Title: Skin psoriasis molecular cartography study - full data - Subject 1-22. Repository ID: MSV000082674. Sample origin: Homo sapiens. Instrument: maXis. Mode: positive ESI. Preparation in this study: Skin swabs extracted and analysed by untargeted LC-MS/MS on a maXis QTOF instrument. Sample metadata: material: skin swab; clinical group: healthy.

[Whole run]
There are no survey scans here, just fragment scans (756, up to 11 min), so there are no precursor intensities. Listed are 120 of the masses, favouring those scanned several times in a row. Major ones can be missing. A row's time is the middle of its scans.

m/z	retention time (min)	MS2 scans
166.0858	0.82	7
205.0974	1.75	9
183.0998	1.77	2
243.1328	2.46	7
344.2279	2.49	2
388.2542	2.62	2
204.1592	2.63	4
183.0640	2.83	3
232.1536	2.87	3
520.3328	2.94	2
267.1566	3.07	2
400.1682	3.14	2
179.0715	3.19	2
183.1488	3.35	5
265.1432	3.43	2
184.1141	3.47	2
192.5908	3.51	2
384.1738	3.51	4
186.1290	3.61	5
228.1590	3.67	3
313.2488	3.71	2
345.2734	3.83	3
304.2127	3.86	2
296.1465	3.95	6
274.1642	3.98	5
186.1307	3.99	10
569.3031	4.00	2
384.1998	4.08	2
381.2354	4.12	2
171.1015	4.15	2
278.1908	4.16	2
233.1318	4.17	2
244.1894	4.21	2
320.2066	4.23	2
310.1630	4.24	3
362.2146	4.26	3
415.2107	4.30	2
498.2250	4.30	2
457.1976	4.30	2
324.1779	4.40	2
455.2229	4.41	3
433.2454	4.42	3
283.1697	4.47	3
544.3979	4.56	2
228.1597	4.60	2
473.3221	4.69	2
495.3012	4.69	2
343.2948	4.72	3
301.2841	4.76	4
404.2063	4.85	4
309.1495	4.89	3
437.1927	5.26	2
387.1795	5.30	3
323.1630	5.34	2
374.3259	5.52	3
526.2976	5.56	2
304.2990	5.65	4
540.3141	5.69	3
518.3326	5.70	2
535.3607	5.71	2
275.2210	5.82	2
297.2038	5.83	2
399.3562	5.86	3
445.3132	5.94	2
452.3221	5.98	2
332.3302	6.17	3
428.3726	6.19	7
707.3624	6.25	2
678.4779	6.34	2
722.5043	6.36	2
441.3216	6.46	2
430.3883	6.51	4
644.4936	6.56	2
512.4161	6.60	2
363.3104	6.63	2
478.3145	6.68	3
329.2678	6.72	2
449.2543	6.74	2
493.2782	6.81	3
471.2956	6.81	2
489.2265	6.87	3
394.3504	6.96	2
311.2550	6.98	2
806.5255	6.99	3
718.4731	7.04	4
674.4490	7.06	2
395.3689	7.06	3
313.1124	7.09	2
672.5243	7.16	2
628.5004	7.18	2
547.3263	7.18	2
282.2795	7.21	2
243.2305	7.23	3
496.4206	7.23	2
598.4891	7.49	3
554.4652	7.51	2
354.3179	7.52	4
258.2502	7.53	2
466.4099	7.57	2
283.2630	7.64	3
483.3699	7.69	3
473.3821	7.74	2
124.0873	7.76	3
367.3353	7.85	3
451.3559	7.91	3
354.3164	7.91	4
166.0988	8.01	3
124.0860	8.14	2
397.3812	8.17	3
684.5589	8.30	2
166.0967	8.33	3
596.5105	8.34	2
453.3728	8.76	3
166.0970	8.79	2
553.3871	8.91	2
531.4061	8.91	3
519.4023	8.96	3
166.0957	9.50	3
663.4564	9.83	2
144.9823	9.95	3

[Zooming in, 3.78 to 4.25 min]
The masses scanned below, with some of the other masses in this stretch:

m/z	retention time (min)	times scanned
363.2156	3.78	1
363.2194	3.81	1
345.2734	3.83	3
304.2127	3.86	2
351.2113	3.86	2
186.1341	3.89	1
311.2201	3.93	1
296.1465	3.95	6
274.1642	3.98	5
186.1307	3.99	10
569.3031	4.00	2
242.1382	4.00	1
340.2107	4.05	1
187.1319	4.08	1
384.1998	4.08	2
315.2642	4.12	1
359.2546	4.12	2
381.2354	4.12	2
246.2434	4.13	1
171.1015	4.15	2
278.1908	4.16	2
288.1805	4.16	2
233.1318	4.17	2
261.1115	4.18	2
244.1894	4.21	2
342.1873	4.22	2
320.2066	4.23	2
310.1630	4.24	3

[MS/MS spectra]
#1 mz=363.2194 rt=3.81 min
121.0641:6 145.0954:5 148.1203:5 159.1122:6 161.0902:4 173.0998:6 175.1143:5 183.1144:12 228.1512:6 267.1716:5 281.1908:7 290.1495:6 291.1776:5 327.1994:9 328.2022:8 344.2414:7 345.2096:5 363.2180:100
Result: Tentative composition C21H31O5+. This scan alone may not settle the call.

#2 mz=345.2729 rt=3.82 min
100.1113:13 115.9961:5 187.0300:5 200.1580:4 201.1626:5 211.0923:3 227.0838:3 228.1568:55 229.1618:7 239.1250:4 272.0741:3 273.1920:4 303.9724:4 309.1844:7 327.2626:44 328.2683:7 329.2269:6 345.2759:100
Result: Tentative composition C18H37N2O4+. This scan alone may not settle the call.

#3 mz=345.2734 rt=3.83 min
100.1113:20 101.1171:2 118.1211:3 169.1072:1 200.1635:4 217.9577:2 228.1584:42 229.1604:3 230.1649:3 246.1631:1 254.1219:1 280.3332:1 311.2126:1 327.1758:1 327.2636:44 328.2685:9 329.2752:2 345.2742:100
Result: Ion C18H37N2O4+, likely [M+H]+ of C18H36N2O4; structure open. (p = 0.97).
Ranked candidates for C18H36N2O4 [M+H]+: CCCCN(CCO)C(=O)CCCCC(=O)N(CCO)CCCC (in silico): 0.10 | bis[2-(diethylamino)ethyl] hexanedioate, CCN(CC)CCOC(=O)CCCCC(=O)OCCN(CC)CC: 0.04 | none of these: 0.86
Peak assignments: 345.2742 C18H37N2O4+ precursor | 327.2636 C18H35N2O3+ loss of H2O | 228.1584 C12H22NO3+ | 200.1635 C11H22NO2+ | 100.1113 C6H14N+

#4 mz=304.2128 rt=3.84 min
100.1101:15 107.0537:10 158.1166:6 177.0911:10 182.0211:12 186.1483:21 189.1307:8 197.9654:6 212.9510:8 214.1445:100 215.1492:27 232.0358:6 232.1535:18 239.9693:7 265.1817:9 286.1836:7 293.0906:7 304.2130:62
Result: Ranked ion formulas (unconfirmed): C15H30NO5+, score 0.18.

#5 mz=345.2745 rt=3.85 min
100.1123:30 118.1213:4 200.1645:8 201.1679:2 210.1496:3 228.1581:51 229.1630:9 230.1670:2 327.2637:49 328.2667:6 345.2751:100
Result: Ion C18H37N2O4+, likely [M+H]+ of C18H36N2O4; structure open. (p = 0.99).
Ranked candidates for C18H36N2O4 [M+H]+: CCCCN(CCO)C(=O)CCCCC(=O)N(CCO)CCCC (in silico): 0.10 | bis[2-(diethylamino)ethyl] hexanedioate, CCN(CC)CCOC(=O)CCCCC(=O)OCCN(CC)CC: 0.04 | none of these: 0.86
Peak assignments: 345.2751 C18H37N2O4+ precursor | 327.2637 C18H35N2O3+ loss of H2O | 228.1581 C12H22NO3+ | 200.1645 C11H22NO2+ | 118.1213 C6H16NO+ | 100.1123 C6H14N+

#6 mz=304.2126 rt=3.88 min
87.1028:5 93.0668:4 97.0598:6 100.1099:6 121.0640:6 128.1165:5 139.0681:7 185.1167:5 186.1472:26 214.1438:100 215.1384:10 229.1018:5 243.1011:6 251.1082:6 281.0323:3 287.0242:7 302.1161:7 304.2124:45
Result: Ranked ion formulas (unconfirmed): C15H30NO5+, score 0.19.

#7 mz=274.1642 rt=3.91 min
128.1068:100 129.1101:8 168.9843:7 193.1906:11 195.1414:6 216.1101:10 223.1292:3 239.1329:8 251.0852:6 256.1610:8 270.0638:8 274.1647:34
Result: Ion C13H24NO5+, likely [M+H]+ of C13H23NO5; structure open. This scan alone may not settle the call. (p = 0.91).
Peak assignments: 274.1647 C13H24NO5+ precursor | 128.1068 C7H14NO+

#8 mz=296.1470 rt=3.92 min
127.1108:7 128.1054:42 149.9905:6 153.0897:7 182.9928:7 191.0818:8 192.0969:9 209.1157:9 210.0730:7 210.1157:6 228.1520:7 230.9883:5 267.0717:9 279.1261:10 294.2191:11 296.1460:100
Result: Appears at about the same time as scan 7, and the two masses fit one molecule, C13H23NO5, as [M+H]+ there and [M+Na]+ here. So this ion is probably C13H23NNaO5+.

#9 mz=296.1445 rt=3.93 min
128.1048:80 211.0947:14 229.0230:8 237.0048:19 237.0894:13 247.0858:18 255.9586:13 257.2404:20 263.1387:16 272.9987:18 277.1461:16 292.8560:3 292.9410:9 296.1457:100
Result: Comes out with scan 7, and the two masses fit one molecule, C13H23NO5, as [M+H]+ there and [M+Na]+ here. So this ion is probably C13H23NNaO5+.

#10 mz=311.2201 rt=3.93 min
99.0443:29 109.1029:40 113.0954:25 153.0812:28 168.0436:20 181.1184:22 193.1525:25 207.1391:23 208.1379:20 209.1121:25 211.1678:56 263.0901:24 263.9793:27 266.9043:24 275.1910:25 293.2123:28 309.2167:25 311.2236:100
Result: Tentative composition C18H31O4+. This scan alone may not settle the call. Some main peaks are unassigned, so the spectrum may be mixed.

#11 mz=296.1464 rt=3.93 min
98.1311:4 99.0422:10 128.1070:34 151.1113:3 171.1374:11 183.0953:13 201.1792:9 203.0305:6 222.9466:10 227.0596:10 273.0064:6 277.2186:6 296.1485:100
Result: Elutes with scan 7, and the two masses fit one molecule, C13H23NO5, as [M+H]+ there and [M+Na]+ here. That would make the ion C13H23NNaO5+.

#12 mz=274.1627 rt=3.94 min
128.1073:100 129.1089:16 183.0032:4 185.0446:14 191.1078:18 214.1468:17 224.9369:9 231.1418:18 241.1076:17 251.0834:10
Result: Ion C13H24NO5+, likely [M+H]+ of C13H23NO5; structure open. This scan alone may not settle the call. (p = 0.89).
Peak assignments: 191.1078 C12H15O2+ | 128.1073 C7H14NO+

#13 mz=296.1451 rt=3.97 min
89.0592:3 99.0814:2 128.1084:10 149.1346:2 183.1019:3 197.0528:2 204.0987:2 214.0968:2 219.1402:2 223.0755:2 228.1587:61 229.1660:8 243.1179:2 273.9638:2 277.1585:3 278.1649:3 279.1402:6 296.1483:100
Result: Appears at about the same time as scan 7, and the two masses fit one molecule, C13H23NO5, as [M+H]+ there and [M+Na]+ here. So this ion is probably C13H23NNaO5+.
Peak assignments: 296.1483 C13H23NNaO5+ precursor | 228.1587 C12H22NO3+ loss of CHNaO2 | 183.1019 C10H15O3+ | 89.0592 C4H9O2+

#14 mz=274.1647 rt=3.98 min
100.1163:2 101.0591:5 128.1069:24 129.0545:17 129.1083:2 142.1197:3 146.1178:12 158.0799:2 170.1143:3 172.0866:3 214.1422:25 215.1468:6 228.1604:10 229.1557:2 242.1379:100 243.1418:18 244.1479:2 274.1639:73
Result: Ion C13H24NO5+, likely [M+H]+ of C13H23NO5; structure open. (p = 0.96).
Peak assignments: 274.1639 C13H24NO5+ precursor | 242.1379 C12H20NO4+ loss of CH4O | 228.1604 C12H22NO3+ loss of CH2O2 | 214.1422 C11H20NO3+ loss of C2H4O2 | 146.1178 C7H16NO2+ | 129.0545 C6H9O3+ | 128.1069 C7H14NO+ | 101.0591 C5H9O2+

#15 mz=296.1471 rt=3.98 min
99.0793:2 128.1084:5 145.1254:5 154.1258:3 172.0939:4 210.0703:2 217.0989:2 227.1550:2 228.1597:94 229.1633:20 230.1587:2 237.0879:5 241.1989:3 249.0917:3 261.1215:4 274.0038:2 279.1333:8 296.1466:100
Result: Appears at about the same time as scan 7, and the two masses fit one molecule, C13H23NO5, as [M+H]+ there and [M+Na]+ here. The ion is then C13H23NNaO5+.
Peak assignments: 296.1466 C13H23NNaO5+ precursor | 228.1597 C12H22NO3+ loss of CHNaO2

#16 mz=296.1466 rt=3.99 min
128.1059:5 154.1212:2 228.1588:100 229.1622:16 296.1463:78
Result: Elutes with scan 7, and the two masses fit one molecule, C13H23NO5, as [M+H]+ there and [M+Na]+ here. So this ion is probably C13H23NNaO5+.
Peak assignments: 296.1463 C13H23NNaO5+ precursor | 228.1588 C12H22NO3+ loss of CHNaO2 | 128.1059 C7H14NO+

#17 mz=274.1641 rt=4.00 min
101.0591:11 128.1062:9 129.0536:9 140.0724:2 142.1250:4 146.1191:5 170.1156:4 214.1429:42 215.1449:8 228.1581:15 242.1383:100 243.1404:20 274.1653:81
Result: Ion C13H24NO5+, likely [M+H]+ of C13H23NO5; structure open. (p = 0.97).
Peak assignments: 274.1653 C13H24NO5+ precursor | 242.1383 C12H20NO4+ loss of CH4O | 228.1581 C12H22NO3+ loss of CH2O2 | 214.1429 C11H20NO3+ loss of C2H4O2 | 129.0536 C6H9O3+ | 128.1062 C7H14NO+ | 101.0591 C5H9O2+

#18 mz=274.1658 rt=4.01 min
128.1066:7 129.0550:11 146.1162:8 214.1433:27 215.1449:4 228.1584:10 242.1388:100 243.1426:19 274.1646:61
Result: Ion C13H24NO5+, likely [M+H]+ of C13H23NO5; structure open. (p = 0.98).
Peak assignments: 274.1646 C13H24NO5+ precursor | 242.1388 C12H20NO4+ loss of CH4O | 228.1584 C12H22NO3+ loss of CH2O2 | 214.1433 C11H20NO3+ loss of C2H4O2 | 146.1162 C7H16NO2+ | 129.0550 C6H9O3+ | 128.1066 C7H14NO+

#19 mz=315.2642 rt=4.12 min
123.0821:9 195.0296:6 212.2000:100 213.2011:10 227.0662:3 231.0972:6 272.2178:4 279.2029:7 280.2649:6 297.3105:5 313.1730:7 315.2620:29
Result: Tentative composition C17H35N2O3+. This scan alone may not settle the call. (p = 0.84).
Peak assignments: 315.2620 C17H35N2O3+ precursor | 212.2000 C13H26NO+

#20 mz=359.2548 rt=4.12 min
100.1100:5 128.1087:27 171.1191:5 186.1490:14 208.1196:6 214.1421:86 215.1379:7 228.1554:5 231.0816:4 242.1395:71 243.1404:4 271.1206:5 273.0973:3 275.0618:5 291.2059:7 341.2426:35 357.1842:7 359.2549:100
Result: Neutral losses: H2O to 341.2426. Ranked ion formulas (unconfirmed): C18H35N2O5+, score 0.83. If right, neutral C18H34N2O5, [M+H]+. If C18H35N2O5+: assigned product ions: 341.2426 C18H33N2O4+, 291.2059 C17H27N2O2+, 242.1395 C12H20NO4+, 215.1379 C10H19N2O3+, 214.1421 C11H20NO3+, 186.1490 C10H20NO2+.

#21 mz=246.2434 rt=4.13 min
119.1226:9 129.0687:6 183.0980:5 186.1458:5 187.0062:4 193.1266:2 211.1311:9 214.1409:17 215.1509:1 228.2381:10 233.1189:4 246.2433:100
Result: Tentative composition C14H32NO2+. This scan alone may not settle the call.

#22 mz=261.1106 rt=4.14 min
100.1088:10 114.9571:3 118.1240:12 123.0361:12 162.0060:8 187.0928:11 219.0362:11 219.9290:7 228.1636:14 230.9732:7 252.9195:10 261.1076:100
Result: Tentative composition C13H18NaO4+. This scan alone may not settle the call.

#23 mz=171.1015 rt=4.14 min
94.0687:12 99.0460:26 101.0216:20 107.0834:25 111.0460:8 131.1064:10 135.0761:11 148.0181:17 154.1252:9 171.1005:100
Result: Tentative composition C9H15O3+. Some main peaks are unassigned, so the spectrum may be mixed.

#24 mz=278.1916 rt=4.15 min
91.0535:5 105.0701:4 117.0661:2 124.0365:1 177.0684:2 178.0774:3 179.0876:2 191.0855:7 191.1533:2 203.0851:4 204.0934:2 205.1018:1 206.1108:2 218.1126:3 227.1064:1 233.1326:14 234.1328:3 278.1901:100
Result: Ion formula C20H24N+; adduct and structure open. (p = 0.98).
Peak assignments: 278.1901 C20H24N+ precursor | 233.1326 C18H17+ loss of C2H7N | 205.1018 C16H13+ loss of C4H11N | 204.0934 C16H12+• | 191.0855 C15H11+ loss of C5H13N | 178.0774 C14H10+• | 177.0684 C14H9+ | 105.0701 C8H9+ | 91.0535 C7H7+

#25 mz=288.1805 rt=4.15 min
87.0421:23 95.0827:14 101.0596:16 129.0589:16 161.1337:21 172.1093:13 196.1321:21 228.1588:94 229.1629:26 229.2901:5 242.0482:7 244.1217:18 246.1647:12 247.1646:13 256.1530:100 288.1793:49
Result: Tentative composition C14H26NO5+. (p = 0.79).
Peak assignments: 288.1793 C14H26NO5+ precursor | 256.1530 C13H22NO4+ loss of CH4O | 228.1588 C12H22NO3+ loss of C2H4O2 | 196.1321 C11H18NO2+ loss of C3H8O3 | 101.0596 C5H9O2+

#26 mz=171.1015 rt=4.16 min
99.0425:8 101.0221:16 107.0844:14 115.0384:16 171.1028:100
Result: Ion C9H15O3+, likely [M+H]+ of C9H14O3; structure open. (p = 0.90).
Ranked candidates for C9H14O3 [M+H]+: 4-pentoxy-2H-furan-5-one, CCCCCOC1=CCOC1=O: 0.07 | 4-pentoxyfuran-3-one, CCCCCOC1=COCC1=O: 0.04 | none of these: 0.89
Peak assignments: 171.1028 C9H15O3+ precursor | 115.0384 C5H7O3+ loss of C4H8 | 107.0844 C8H11+ loss of CH2O2 + H2O | 101.0221 C4H5O3+ loss of C5H10

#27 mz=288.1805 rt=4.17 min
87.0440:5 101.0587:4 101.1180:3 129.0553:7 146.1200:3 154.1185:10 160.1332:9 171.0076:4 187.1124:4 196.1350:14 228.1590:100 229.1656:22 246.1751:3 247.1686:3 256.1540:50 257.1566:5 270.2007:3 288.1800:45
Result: Ion C14H26NO5+, likely [M+H]+ of C14H25NO5; structure open. (p = 0.94). Likely class: Fatty Acyls.
Peak assignments: 288.1800 C14H26NO5+ precursor | 256.1540 C13H22NO4+ loss of CH4O | 228.1590 C12H22NO3+ loss of C2H4O2 | 160.1332 C8H18NO2+ | 129.0553 C6H9O3+ | 87.0440 C4H7O2+

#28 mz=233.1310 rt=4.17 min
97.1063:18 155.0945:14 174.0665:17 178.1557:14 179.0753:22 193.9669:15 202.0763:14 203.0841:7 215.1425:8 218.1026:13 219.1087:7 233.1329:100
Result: Tentative composition C18H17+. This scan alone may not settle the call.

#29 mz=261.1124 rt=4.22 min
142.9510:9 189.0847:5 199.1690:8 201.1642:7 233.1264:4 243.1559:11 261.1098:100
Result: Tentative composition C15H17O4+. This scan alone may not settle the call.

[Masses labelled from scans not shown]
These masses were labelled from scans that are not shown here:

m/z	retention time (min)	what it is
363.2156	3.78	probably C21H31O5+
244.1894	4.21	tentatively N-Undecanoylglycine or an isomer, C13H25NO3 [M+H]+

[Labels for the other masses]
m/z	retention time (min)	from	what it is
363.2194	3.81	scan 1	tentatively C21H31O5+
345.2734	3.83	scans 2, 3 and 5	probably C18H36N2O4 [M+H]+
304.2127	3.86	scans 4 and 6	not assigned
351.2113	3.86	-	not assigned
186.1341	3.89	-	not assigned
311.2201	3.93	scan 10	tentatively C18H31O4+ (the spectrum may be mixed)
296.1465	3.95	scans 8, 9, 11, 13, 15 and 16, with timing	probably [M+Na]+ of the molecule that gives 274.1642 (C13H23NO5)
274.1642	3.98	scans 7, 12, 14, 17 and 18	probably C13H23NO5 [M+H]+
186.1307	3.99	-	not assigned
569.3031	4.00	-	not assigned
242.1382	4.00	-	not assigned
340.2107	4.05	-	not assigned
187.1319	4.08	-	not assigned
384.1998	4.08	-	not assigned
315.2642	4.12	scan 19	tentatively C17H35N2O3+
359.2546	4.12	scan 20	not assigned
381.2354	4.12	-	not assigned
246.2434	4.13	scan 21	tentatively C14H32NO2+
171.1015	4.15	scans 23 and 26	probably C9H14O3 [M+H]+
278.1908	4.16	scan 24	C20H24N+
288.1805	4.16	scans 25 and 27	probably C14H25NO5 [M+H]+
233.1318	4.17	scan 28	tentatively C18H17+
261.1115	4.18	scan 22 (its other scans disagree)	tentatively C13H18NaO4+
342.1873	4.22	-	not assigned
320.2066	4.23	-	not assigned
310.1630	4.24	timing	probably [M+Na]+ of the molecule that gives 288.1805 (C14H25NO5)

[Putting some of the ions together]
- At 3.98 min, 2 masses probably come from one molecule, C13H23NO5: 274.1642 [M+H]+ and 296.1465 [M+Na]+.
- At 4.16 min, 2 masses probably come from one molecule, C14H25NO5: 288.1805 [M+H]+ and 310.1630 [M+Na]+.